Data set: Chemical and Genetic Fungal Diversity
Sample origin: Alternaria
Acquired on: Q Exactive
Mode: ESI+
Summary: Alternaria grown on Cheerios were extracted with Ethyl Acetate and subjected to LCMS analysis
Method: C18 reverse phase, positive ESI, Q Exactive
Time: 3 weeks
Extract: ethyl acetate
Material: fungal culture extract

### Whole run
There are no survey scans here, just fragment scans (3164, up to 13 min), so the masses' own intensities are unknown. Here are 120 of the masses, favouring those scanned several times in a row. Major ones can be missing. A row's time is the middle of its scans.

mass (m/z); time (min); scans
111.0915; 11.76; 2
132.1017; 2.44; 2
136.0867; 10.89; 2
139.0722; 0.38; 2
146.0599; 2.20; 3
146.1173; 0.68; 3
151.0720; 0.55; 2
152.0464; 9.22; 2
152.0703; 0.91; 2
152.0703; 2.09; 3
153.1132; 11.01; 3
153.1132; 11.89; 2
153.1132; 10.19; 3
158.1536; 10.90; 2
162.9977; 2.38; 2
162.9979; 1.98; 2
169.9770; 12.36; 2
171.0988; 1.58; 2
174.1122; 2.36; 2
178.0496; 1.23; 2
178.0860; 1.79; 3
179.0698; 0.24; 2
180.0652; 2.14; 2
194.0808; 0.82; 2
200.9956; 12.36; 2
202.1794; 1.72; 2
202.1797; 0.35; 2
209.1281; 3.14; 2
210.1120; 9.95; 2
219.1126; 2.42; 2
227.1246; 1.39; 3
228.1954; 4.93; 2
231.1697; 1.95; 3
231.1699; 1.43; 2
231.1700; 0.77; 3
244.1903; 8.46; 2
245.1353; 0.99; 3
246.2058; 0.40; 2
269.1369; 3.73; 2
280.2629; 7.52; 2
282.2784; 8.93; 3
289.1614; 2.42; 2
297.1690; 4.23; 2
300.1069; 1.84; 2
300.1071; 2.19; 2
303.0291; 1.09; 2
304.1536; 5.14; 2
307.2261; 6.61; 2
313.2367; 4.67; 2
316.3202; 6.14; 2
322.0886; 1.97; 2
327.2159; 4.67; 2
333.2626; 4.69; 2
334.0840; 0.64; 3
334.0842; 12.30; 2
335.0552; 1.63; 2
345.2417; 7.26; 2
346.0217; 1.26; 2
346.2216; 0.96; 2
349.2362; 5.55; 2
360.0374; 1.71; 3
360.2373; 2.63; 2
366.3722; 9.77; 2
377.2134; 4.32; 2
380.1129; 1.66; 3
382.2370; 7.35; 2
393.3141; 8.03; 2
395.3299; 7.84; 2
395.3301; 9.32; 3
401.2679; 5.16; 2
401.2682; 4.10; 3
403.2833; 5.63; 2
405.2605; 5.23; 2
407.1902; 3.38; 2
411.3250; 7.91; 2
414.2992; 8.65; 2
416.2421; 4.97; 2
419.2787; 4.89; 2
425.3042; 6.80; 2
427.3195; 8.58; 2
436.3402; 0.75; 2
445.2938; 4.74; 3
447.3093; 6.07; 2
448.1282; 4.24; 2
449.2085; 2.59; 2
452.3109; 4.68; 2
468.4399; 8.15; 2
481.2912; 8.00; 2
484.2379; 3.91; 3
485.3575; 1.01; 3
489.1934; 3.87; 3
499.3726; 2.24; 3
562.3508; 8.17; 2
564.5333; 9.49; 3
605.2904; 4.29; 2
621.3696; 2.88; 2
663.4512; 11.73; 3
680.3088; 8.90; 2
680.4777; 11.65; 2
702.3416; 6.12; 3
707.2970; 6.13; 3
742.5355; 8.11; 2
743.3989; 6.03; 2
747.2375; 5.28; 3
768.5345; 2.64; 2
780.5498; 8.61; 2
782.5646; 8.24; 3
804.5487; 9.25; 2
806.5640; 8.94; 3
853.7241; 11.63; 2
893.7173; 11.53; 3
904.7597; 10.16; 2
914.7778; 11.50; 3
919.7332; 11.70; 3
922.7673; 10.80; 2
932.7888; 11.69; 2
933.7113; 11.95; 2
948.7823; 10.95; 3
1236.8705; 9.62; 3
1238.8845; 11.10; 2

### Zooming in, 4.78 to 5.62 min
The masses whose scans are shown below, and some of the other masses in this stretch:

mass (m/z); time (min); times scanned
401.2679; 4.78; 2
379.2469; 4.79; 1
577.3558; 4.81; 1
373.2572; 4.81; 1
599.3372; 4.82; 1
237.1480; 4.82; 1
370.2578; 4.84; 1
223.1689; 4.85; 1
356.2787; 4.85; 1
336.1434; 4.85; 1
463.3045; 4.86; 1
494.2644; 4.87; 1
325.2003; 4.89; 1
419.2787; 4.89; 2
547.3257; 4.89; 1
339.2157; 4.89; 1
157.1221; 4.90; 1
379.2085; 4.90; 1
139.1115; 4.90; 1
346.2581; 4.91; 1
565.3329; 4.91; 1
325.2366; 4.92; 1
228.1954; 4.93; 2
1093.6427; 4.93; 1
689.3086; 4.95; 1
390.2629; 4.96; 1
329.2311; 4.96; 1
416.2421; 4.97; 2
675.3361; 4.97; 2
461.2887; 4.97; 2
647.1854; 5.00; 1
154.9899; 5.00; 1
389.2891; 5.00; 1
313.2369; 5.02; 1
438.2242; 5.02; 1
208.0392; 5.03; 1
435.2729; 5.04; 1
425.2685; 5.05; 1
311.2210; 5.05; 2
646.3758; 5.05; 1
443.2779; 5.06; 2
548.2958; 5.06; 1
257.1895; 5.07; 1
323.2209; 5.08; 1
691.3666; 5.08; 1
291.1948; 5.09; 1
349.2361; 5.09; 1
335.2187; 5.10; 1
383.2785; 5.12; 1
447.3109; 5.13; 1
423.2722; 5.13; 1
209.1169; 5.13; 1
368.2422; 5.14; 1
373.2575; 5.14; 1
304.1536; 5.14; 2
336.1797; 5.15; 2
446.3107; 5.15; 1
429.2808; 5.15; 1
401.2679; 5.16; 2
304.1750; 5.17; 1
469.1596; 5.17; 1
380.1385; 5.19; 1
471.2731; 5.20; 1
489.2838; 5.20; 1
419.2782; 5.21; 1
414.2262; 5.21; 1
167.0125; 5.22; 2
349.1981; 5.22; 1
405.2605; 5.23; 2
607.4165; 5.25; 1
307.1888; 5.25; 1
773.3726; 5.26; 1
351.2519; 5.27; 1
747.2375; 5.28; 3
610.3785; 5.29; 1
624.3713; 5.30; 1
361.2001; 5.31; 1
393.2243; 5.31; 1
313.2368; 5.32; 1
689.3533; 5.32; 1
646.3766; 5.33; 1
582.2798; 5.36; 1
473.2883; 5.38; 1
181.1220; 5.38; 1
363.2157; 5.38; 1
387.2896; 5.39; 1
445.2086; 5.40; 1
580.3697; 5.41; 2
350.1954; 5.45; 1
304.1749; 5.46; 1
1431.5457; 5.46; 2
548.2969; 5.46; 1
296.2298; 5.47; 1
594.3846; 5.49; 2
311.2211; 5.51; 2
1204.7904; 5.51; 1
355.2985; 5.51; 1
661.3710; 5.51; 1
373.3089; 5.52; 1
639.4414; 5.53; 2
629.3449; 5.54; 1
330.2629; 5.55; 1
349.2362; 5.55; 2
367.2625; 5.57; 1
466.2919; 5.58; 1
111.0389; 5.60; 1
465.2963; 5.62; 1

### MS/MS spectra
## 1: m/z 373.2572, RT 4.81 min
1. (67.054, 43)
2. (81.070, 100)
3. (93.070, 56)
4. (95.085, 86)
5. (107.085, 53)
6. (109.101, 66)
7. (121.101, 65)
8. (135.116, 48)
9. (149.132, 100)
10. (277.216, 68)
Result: Likely formula C20H36O6 ([M+H]+, ion C20H37O6+). Estimated probability 0.77.
Peak assignments: 277.216: C18H29O2+; 149.132: C11H17+; 135.116: C10H15+; 109.101: C8H13+; 107.085: C8H11+; 95.085: C7H11+; 93.070: C7H9+; 81.070: C6H9+; 67.054: C5H7+

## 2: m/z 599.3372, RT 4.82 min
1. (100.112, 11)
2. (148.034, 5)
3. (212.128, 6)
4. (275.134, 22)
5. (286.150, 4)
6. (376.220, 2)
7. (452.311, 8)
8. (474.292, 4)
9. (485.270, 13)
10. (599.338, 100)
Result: By mass alone: 100.112 C6H14N+.

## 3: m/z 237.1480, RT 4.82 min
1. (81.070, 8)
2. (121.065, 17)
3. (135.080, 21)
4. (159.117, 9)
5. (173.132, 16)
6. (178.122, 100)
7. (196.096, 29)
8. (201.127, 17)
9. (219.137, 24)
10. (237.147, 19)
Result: Composition C14H21O3+; not identified further. Much of the strong signal is not assigned to this ion.

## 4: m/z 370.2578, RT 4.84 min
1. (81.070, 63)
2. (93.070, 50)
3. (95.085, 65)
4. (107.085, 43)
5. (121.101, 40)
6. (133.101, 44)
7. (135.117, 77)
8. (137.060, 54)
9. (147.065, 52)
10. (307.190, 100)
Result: Likely formula C20H32O5 ([M+NH4]+, ion C20H36NO5+). Estimated probability 0.79.
Peak assignments: 307.190: C18H27O4+; 147.065: C6H11O4+; 137.060: C8H9O2+; 135.117: C10H15+; 133.101: C10H13+; 107.085: C8H11+; 95.085: C7H11+; 93.070: C7H9+; 81.070: C6H9+

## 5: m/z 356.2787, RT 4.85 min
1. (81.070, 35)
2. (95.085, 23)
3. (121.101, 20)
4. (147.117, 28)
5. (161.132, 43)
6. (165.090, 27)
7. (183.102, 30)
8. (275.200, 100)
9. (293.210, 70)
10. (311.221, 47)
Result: Tentative composition C20H38NO4+. Estimated probability 0.83.
Peak assignments: 311.221: C18H31O4+; 293.210: C18H29O3+; 275.200: C18H27O2+; 183.102: C10H15O3+; 165.090: C10H13O2+; 161.132: C12H17+; 147.117: C11H15+; 95.085: C7H11+; 81.070: C6H9+

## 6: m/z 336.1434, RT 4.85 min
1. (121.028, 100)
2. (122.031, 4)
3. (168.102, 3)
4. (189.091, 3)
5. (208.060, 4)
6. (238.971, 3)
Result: Tentative composition C17H22NO6+. Estimated probability 0.90.
Peak assignments: 208.060: C10H10NO4+; 121.028: C7H5O2+

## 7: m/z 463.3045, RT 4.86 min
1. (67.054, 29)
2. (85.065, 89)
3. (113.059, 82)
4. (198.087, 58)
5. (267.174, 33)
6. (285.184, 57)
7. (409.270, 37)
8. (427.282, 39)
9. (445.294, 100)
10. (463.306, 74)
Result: Likely formula C27H42O6 ([M+H]+, ion C27H43O6+). Estimated probability 0.81. Class: Steroids and steroid derivatives.
Peak assignments: 463.306: precursor; 445.294: C27H41O5+; 427.282: C27H39O4+; 285.184: C19H25O2+; 113.059: C6H9O2+; 85.065: C5H9O+; 67.054: C5H7+

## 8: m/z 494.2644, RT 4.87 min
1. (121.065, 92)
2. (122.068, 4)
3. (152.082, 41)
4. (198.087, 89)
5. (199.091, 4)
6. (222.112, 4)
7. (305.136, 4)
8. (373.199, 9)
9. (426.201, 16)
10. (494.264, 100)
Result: Losses from the precursor: C5H8 to 426.201. By mass alone: 152.082 C7H10N3O+, 121.065 C8H9O+. Candidate ion formulas, none certain: C28H36N3O5+, score 0.18.

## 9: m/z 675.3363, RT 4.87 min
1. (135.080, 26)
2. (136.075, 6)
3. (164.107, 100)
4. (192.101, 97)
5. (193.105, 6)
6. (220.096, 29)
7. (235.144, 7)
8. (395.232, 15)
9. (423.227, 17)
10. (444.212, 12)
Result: Tentative composition C37H47N4O8+. Estimated probability 0.51.
Peak assignments: 444.212: C23H30N3O6+; 423.227: C25H31N2O4+; 395.232: C24H31N2O3+; 235.144: C13H19N2O2+; 220.096: C12H14NO3+; 192.101: C11H14NO2+; 164.107: C10H14NO+; 136.075: C8H10NO+; 135.080: C9H11O+

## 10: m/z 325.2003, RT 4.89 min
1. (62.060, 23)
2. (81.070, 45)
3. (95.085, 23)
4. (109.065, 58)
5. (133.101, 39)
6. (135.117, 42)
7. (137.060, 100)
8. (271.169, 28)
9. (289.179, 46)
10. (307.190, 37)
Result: Likely formula C18H28O5 ([M+H]+, ion C18H29O5+). Estimated probability 0.80.
Peak assignments: 307.190: C18H27O4+; 289.179: C18H25O3+; 271.169: C18H23O2+; 137.060: C8H9O2+; 135.117: C10H15+; 133.101: C10H13+; 109.065: C7H9O+; 95.085: C7H11+; 81.070: C6H9+

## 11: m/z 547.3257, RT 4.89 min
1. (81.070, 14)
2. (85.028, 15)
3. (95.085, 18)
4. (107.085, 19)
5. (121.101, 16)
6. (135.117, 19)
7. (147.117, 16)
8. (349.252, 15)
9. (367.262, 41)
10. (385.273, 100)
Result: Likely formula C31H46O8 ([M+H]+, ion C31H47O8+). Estimated probability 0.85.
Peak assignments: 385.273: C25H37O3+; 367.262: C25H35O2+; 349.252: C25H33O+; 147.117: C11H15+; 135.117: C10H15+; 107.085: C8H11+; 95.085: C7H11+; 85.028: C4H5O2+; 81.070: C6H9+

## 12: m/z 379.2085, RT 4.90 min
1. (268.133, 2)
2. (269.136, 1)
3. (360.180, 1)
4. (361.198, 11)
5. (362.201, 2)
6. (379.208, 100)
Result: Tentative composition C19H32NaO6+. Estimated probability 0.87.
Possible structures for C19H32O6 [M+Na]+ (probability): CCCCCC(O)C=CC1C(=O)CC(O)C1CCOCCCC(=O)O: 37%; something else: 63%
Peak assignments: 379.208: precursor; 361.198: C19H30NaO5+

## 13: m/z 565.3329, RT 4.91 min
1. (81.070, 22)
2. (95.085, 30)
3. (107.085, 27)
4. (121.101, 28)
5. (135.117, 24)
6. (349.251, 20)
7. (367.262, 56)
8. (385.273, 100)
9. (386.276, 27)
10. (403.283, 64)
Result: By mass alone: 135.117 C10H15+, 107.085 C8H11+, 95.085 C7H11+, 81.070 C6H9+.

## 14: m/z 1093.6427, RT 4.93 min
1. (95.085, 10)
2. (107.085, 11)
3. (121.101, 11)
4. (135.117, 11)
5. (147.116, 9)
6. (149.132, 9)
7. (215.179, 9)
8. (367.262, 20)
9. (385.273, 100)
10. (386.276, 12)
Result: Appears at about the same time as scan 11, and together they fit one molecule, C31H46O8, as [M+H]+ there and [2M+H]+ here. Going by this scan only: By mass alone: 149.132 C11H17+, 147.116 C11H15+, 135.117 C10H15+, 107.085 C8H11+, 95.085 C7H11+.

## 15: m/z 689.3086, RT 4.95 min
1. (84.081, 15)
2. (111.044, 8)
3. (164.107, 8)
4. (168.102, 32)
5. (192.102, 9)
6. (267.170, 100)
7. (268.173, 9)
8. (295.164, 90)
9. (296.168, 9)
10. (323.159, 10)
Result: By mass alone: 164.107 C10H14NO+, 111.044 C6H7O2+, 84.081 C5H10N+. Commonly read as 84.081 (lysine or pipecolate immonium), though other structures fit. Candidate ion formulas, none certain: C26H49N4O17+, score 0.35.

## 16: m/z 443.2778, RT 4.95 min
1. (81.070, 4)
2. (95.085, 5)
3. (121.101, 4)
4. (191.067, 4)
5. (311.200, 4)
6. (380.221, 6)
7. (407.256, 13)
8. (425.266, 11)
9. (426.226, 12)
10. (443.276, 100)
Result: Tentative composition C27H39O5+. Estimated probability 0.73.
Peak assignments: 443.276: precursor; 407.256: C27H35O3+; 311.200: C21H27O2+; 95.085: C7H11+; 81.070: C6H9+

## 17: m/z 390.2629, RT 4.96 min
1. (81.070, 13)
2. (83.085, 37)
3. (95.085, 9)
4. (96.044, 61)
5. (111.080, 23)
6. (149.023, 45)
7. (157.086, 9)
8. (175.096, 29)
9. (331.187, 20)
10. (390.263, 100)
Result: Composition C23H36NO4+; not identified further. This scan alone may not settle the call. Estimated probability 0.97.
Peak assignments: 390.263: precursor; 175.096: C8H15O4+; 157.086: C8H13O3+; 149.023: C8H5O3+; 111.080: C7H11O+; 95.085: C7H11+; 83.085: C6H11+; 81.070: C6H9+

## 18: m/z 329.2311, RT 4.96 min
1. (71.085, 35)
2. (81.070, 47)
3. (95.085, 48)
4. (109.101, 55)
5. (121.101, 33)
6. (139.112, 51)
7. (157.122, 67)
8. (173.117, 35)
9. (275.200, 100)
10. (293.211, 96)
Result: Composition C18H33O5+; not identified further. Estimated probability 1.00.
Peak assignments: 293.211: C18H29O3+; 275.200: C18H27O2+; 173.117: C9H17O3+; 157.122: C9H17O2+; 139.112: C9H15O+; 109.101: C8H13+; 95.085: C7H11+; 81.070: C6H9+; 71.085: C5H11+

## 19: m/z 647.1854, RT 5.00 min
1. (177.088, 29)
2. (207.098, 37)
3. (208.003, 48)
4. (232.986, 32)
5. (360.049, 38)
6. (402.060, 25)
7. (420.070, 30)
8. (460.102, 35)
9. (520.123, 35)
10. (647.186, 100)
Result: Unknown.

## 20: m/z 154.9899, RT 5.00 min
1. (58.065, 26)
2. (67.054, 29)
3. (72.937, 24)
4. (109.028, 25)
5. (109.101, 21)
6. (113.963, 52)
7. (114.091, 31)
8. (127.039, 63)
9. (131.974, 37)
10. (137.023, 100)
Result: Reads as iron adduct ion (FeC4H7N2O+). This scan alone may not settle the call. Estimated probability 0.91.

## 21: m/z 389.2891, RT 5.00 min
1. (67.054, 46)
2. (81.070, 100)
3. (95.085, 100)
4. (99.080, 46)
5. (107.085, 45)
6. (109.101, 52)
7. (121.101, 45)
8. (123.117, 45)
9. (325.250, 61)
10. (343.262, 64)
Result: Tentative composition C21H41O6+. This ion alone may not settle the call. Estimated probability 0.75.
Peak assignments: 123.117: C9H15+; 109.101: C8H13+; 107.085: C8H11+; 99.080: C6H11O+; 95.085: C7H11+; 81.070: C6H9+; 67.054: C5H7+

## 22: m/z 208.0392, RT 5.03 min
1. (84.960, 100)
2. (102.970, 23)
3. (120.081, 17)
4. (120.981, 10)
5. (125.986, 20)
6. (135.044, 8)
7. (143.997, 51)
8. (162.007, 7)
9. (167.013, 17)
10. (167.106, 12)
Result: No annotation.

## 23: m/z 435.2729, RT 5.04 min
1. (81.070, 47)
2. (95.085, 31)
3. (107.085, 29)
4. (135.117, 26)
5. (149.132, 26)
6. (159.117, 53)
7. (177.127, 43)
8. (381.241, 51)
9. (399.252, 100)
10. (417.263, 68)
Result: Composition C25H39O6+; not identified further. Estimated probability 0.98.
Peak assignments: 417.263: C25H37O5+; 399.252: C25H35O4+; 381.241: C25H33O3+; 177.127: C12H17O+; 159.117: C12H15+; 149.132: C11H17+; 135.117: C10H15+; 107.085: C8H11+; 95.085: C7H11+; 81.070: C6H9+

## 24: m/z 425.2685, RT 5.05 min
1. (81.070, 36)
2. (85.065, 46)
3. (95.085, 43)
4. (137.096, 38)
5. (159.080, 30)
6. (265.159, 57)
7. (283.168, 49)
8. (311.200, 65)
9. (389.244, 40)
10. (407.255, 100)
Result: By mass alone: 137.096 C9H13O+, 95.085 C7H11+, 85.065 C5H9O+, 81.070 C6H9+.

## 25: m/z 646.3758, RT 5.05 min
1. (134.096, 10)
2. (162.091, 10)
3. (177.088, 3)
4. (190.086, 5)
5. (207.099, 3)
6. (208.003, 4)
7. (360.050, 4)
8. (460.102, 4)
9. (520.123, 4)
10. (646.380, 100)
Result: Tentative composition C31H53N5NaO8+. This scan alone may not settle the call. Estimated probability 0.78.
Peak assignments: 646.380: precursor; 207.099: C10H16NaO3+; 190.086: C11H12NO2+; 177.088: C9H14NaO2+; 162.091: C10H12NO+; 134.096: C9H12N+

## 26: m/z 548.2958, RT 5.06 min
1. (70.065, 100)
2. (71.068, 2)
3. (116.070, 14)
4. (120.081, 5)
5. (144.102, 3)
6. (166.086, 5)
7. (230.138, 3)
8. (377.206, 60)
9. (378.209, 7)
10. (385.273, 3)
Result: Tentative composition C26H47NO9P+. This scan alone may not settle the call. Estimated probability 0.65.
Possible structures for C26H46NO9P [M+H]+ (probability): AKML D, CC1CCCC=CCCCCCCCCC(O)C(O)C2OC2C(OP(=O)(O)OCCN)CC=CC(=O)O1: 38%; something else: 62%
Peak assignments: 166.086: C9H12NO2+; 120.081: C8H10N+; 116.070: C5H10NO2+; 70.065: C4H8N+

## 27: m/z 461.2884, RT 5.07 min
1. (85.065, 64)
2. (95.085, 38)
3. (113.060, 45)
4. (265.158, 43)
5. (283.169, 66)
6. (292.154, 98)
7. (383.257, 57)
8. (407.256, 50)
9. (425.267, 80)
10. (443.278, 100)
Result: Likely formula C27H40O6 ([M+H]+, ion C27H41O6+). Estimated probability 0.72.
Peak assignments: 443.278: C27H39O5+; 425.267: C27H37O4+; 407.256: C27H35O3+; 383.257: C25H35O3+; 283.169: C19H23O2+; 113.060: C6H9O2+; 95.085: C7H11+; 85.065: C5H9O+

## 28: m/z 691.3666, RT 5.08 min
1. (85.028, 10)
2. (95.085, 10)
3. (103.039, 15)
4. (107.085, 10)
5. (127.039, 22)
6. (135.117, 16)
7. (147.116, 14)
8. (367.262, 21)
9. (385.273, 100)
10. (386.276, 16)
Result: Losses from the precursor: C12H20O10 to 367.262. By mass alone: 147.116 C11H15+, 135.117 C10H15+, 127.039 C6H7O3+, 107.085 C8H11+, 103.039 C4H7O3+, 95.085 C7H11+, 85.028 C4H5O2+.

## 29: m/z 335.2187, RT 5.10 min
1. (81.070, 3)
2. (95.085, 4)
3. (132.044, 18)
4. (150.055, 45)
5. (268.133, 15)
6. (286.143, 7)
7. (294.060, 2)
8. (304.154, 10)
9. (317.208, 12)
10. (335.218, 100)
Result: Composition C18H32NaO4+; not identified further. This scan alone may not settle the call.

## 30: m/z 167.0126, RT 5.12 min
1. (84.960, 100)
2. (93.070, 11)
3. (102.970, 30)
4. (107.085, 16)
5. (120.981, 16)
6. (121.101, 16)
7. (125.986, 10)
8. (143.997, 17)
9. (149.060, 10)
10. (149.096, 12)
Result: Reads as inorganic or metal-containing ion. This scan alone may not settle the call. Estimated probability 0.78.

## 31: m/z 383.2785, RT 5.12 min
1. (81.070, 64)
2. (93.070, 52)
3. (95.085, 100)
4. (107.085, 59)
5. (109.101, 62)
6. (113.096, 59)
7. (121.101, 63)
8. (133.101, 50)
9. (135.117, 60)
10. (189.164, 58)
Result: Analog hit: MG 18:3 | [M+H]+ | delta +30.0106 | +CH2O. Ion C22H39O5+, neutral C22H38O5. The formula is firmer than the structure.
Peak assignments: 135.117: C10H15+; 133.101: C10H13+; 113.096: C7H13O+; 109.101: C8H13+; 107.085: C8H11+; 95.085: C7H11+; 93.070: C7H9+; 81.070: C6H9+

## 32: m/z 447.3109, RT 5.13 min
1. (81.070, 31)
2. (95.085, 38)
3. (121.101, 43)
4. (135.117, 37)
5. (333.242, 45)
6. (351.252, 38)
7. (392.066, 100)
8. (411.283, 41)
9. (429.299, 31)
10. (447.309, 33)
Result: Tentative composition C27H43O5+. This scan alone may not settle the call. Estimated probability 0.73.
Peak assignments: 447.309: precursor; 429.299: C27H41O4+; 351.252: C21H35O4+; 333.242: C21H33O3+; 135.117: C10H15+; 95.085: C7H11+; 81.070: C6H9+

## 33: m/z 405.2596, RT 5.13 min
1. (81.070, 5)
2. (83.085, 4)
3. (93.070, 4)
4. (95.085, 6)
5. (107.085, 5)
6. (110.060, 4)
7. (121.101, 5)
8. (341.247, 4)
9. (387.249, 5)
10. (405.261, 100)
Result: Likely formula C22H38O5 ([M+Na]+, ion C22H38NaO5+). This ion alone may not settle the call. Estimated probability 0.80.
Peak assignments: 405.261: precursor; 387.249: C22H36NaO4+; 107.085: C8H11+; 95.085: C7H11+; 93.070: C7H9+; 83.085: C6H11+; 81.070: C6H9+

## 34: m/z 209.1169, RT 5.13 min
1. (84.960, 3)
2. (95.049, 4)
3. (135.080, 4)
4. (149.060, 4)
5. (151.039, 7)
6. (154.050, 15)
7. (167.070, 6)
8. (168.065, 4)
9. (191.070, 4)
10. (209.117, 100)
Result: Losses from the precursor: C3H6 to 167.070. By mass alone: 135.080 C9H11O+, 95.049 C6H7O+.

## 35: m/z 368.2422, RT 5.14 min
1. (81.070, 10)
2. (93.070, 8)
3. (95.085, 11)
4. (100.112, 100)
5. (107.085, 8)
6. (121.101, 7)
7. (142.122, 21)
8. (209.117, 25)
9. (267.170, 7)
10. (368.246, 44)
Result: Composition C20H34NO5+; not identified further. Estimated probability 1.00.
Peak assignments: 368.246: precursor; 209.117: C12H17O3+; 142.122: C8H16NO+; 107.085: C8H11+; 100.112: C6H14N+; 95.085: C7H11+; 93.070: C7H9+; 81.070: C6H9+

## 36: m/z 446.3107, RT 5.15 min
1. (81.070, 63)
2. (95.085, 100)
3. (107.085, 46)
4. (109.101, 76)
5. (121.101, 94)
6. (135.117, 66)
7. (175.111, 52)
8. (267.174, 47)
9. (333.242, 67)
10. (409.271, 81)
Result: Tentative composition C23H44NO7+. This scan alone may not settle the call. Estimated probability 0.75.
Peak assignments: 333.242: C21H33O3+; 175.111: C12H15O+; 135.117: C10H15+; 109.101: C8H13+; 107.085: C8H11+; 95.085: C7H11+; 81.070: C6H9+

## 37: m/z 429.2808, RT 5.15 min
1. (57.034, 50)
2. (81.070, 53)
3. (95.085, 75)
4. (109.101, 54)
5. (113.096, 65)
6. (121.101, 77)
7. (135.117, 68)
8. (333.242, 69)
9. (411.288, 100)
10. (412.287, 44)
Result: By mass alone: 135.117 C10H15+, 113.096 C7H13O+, 109.101 C8H13+, 95.085 C7H11+, 81.070 C6H9+, 57.034 C3H5O+.

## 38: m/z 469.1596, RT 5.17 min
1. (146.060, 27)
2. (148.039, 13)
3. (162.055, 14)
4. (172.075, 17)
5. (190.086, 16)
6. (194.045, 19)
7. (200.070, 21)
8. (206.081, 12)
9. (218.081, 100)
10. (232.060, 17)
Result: Likely formula C24H24N2O8 ([M+H]+, ion C24H25N2O8+). Estimated probability 0.76.
Peak assignments: 232.060: C12H10NO4+; 218.081: C12H12NO3+; 206.081: C11H12NO3+; 200.070: C12H10NO2+; 194.045: C9H8NO4+; 190.086: C11H12NO2+; 172.075: C11H10NO+; 162.055: C9H8NO2+; 148.039: C8H6NO2+; 146.060: C9H8NO+

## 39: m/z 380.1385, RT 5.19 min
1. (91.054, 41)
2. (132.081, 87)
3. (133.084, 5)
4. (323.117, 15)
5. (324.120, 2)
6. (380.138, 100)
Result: Likely Benzomalvin B, CN1C(=O)c2ccccc2-n2c(nc3ccccc3c2=O)C1=Cc1ccccc1 (C24H17N3O2, [M+H]+). Estimated probability 0.73. Class: Pyrimidodiazepines.
Possible structures for C24H17N3O2 [M+H]+ (probability): Benzomalvin B, CN1C(=O)c2ccccc2-n2c(nc3ccccc3c2=O)C1=Cc1ccccc1: 73%; something else: 27%
Peak assignments: 380.138: precursor; 323.117: C22H15N2O+; 132.081: C9H10N+; 91.054: C7H7+ benzyl/tropylium

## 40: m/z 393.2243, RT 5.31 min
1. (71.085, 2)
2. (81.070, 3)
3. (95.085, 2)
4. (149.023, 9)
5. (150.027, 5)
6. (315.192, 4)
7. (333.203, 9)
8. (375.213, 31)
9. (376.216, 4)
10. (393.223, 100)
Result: Likely formula C20H34O6 ([M+Na]+, ion C20H34NaO6+). Estimated probability 0.94.
Peak assignments: 393.223: precursor; 375.213: C20H32NaO5+; 333.203: C18H30NaO4+; 315.192: C18H28NaO3+; 149.023: C8H5O3+; 95.085: C7H11+; 81.070: C6H9+; 71.085: C5H11+

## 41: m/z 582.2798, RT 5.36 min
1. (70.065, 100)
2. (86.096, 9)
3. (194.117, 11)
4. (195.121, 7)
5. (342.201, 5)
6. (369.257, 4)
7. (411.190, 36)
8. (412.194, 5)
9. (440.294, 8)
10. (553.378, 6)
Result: Likely formula C31H39N3O8 ([M+H]+, ion C31H40N3O8+). This ion alone may not settle the call. Estimated probability 0.70.
Peak assignments: 411.190: C23H27N2O5+; 342.201: C16H28N3O5+; 194.117: C11H16NO2+; 86.096: C5H12N+; 70.065: C4H8N+

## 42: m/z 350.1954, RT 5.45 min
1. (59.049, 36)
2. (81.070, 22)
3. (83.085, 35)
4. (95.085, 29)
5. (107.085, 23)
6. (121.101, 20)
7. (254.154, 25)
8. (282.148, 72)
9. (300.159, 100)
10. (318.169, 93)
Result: Tentative composition C19H28NO5+. Estimated probability 0.83.
Peak assignments: 318.169: C18H24NO4+; 300.159: C18H22NO3+; 282.148: C18H20NO2+; 254.154: C17H20NO+; 107.085: C8H11+; 95.085: C7H11+; 83.085: C6H11+; 81.070: C6H9+; 59.049: C3H7O+

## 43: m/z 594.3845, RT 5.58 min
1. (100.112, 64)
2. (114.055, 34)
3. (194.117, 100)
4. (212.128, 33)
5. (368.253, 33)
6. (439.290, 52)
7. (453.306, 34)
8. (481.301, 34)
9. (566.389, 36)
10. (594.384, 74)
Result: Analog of destruxin B2 (CC(C)CC1OC(=O)CCNC(=O)C(C)N(C)C(=O)C(C(C)C)N(C)C(=O)C(C(C)C)NC(=O)C2CCCN2C1=O); mass difference +14.0157, +CH2. Ion C30H52N5O7+, neutral C30H51N5O7. The formula is firmer than the structure.
Peak assignments: 594.384: precursor; 481.301: C24H41N4O6+; 453.306: C23H41N4O5+; 439.290: C22H39N4O5+; 368.253: C19H34N3O4+; 212.128: C11H18NO3+; 194.117: C11H16NO2+; 114.055: C5H8NO2+; 100.112: C6H14N+

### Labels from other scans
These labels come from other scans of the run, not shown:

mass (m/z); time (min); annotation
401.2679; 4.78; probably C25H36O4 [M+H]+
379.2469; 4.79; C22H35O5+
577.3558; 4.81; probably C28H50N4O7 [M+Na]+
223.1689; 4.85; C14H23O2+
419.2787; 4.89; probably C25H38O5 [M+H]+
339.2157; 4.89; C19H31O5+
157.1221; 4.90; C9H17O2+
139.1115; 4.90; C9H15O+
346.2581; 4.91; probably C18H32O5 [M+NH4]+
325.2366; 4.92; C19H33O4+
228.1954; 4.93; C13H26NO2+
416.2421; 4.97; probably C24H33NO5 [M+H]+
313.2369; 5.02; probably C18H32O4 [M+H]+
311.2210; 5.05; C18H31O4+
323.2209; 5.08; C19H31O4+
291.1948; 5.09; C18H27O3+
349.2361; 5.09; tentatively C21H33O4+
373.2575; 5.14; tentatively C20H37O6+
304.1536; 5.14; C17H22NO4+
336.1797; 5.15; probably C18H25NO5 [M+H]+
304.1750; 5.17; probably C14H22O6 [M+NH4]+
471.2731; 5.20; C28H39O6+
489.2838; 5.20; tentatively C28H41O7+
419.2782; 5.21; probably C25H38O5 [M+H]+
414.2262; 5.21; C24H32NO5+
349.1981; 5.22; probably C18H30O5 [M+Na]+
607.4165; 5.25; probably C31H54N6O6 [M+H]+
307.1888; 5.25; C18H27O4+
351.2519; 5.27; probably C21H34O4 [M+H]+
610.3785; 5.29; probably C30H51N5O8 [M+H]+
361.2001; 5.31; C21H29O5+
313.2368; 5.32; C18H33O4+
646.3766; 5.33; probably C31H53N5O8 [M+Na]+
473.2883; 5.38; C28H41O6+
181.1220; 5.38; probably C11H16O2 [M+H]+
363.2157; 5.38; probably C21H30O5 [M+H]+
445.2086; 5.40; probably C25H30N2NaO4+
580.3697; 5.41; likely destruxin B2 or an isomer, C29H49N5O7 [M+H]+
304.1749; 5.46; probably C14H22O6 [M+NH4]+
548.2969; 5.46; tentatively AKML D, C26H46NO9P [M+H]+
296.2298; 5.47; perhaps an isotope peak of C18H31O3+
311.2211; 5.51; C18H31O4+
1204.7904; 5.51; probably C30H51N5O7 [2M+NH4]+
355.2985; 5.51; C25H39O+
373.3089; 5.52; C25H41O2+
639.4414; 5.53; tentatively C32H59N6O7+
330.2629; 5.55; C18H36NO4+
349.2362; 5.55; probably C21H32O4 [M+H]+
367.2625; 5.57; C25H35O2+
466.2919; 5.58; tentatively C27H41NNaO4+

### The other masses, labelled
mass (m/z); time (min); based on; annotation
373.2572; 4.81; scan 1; probably C20H36O6 [M+H]+
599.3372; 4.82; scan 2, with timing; probably [M+2Na-H]+ of the molecule that gives 577.3558 (C28H50N4O7)
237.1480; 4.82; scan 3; probably C14H21O3+ (the spectrum may be mixed)
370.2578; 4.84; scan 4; probably C20H32O5 [M+NH4]+
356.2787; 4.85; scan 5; tentatively C20H38NO4+
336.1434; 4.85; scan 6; tentatively C17H22NO6+
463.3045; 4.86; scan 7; probably C27H42O6 [M+H]+
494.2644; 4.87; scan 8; not assigned
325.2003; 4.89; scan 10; probably C18H28O5 [M+H]+
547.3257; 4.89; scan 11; probably C31H46O8 [M+H]+
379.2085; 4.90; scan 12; tentatively C19H32NaO6+
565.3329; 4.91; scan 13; not assigned
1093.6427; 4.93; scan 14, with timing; probably [2M+H]+ of the molecule that gives 547.3257 (C31H46O8)
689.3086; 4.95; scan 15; not assigned
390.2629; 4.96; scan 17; probably C23H36NO4+
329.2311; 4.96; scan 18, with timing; probably [M+H]+ of the molecule that gives 346.2581 (C18H32O5)
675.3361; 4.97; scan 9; tentatively C37H47N4O8+
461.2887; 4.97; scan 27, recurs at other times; probably C27H40O6 [M+H]+ (perhaps background, or a peak's tail)
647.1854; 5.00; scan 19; not assigned
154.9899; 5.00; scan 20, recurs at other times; probably an iron adduct ion (perhaps background, or a peak's tail)
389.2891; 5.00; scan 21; tentatively C21H41O6+
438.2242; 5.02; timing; probably [M+Na]+ of the molecule that gives 416.2421 (C24H33NO5)
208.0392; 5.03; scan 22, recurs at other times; not assigned (perhaps background, or a peak's tail)
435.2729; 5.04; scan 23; C25H39O6+
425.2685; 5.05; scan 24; not assigned
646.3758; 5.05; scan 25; tentatively C31H53N5NaO8+
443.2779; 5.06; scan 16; tentatively C27H39O5+
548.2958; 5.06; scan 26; tentatively C26H47NO9P+
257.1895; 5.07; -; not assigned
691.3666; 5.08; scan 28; not assigned
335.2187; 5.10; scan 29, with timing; probably [M+Na]+ of the molecule that gives 313.2369 (C18H32O4)
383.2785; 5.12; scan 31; probably C22H38O5 [M+H]+
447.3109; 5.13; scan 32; tentatively C27H43O5+
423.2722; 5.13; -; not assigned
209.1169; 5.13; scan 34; not assigned
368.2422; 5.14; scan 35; C20H34NO5+
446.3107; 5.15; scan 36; tentatively C23H44NO7+
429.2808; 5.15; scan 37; not assigned
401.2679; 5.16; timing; probably [M+H-H2O]+ of the molecule that gives 419.2782 (C25H38O5)
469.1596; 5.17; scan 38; probably C24H24N2O8 [M+H]+
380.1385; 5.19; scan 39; likely Benzomalvin B, C24H17N3O2 [M+H]+
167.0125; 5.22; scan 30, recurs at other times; probably an inorganic or metal-containing ion (perhaps background, or a peak's tail)
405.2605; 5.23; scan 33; probably C22H38O5 [M+Na]+
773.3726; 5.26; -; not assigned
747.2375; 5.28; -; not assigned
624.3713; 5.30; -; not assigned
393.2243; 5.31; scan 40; probably C20H34O6 [M+Na]+
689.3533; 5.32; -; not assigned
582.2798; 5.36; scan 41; probably C31H39N3O8 [M+H]+
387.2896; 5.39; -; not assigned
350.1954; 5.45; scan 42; tentatively C19H28NO5+
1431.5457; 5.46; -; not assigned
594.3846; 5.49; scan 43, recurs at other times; C30H52N5O7+ (perhaps background, or a peak's tail)
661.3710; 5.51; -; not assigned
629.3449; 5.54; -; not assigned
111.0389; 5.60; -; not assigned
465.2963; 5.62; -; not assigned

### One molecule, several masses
- At 4.81 min, 2 masses probably come from one molecule, C28H50N4O7: 577.3558 [M+Na]+ and 599.3372 [M+2Na-H]+.
- At 4.89 min, 2 masses probably come from one molecule, C31H46O8: 547.3257 [M+H]+ and 1093.6427 [2M+H]+.
- At 4.91 min, 2 masses probably come from one molecule, C18H32O5: 346.2581 [M+NH4]+ and 329.2311 [M+H]+.
- At 4.97 min, 2 masses probably come from one molecule, C24H33NO5: 416.2421 [M+H]+ and 438.2242 [M+Na]+.
- At 5.02 min, 2 masses probably come from one molecule, C18H32O4: 313.2369 [M+H]+ and 335.2187 [M+Na]+.
- At 5.21 min, 2 masses probably come from one molecule, C25H38O5: 419.2782 [M+H]+ and 401.2679 [M+H-H2O]+.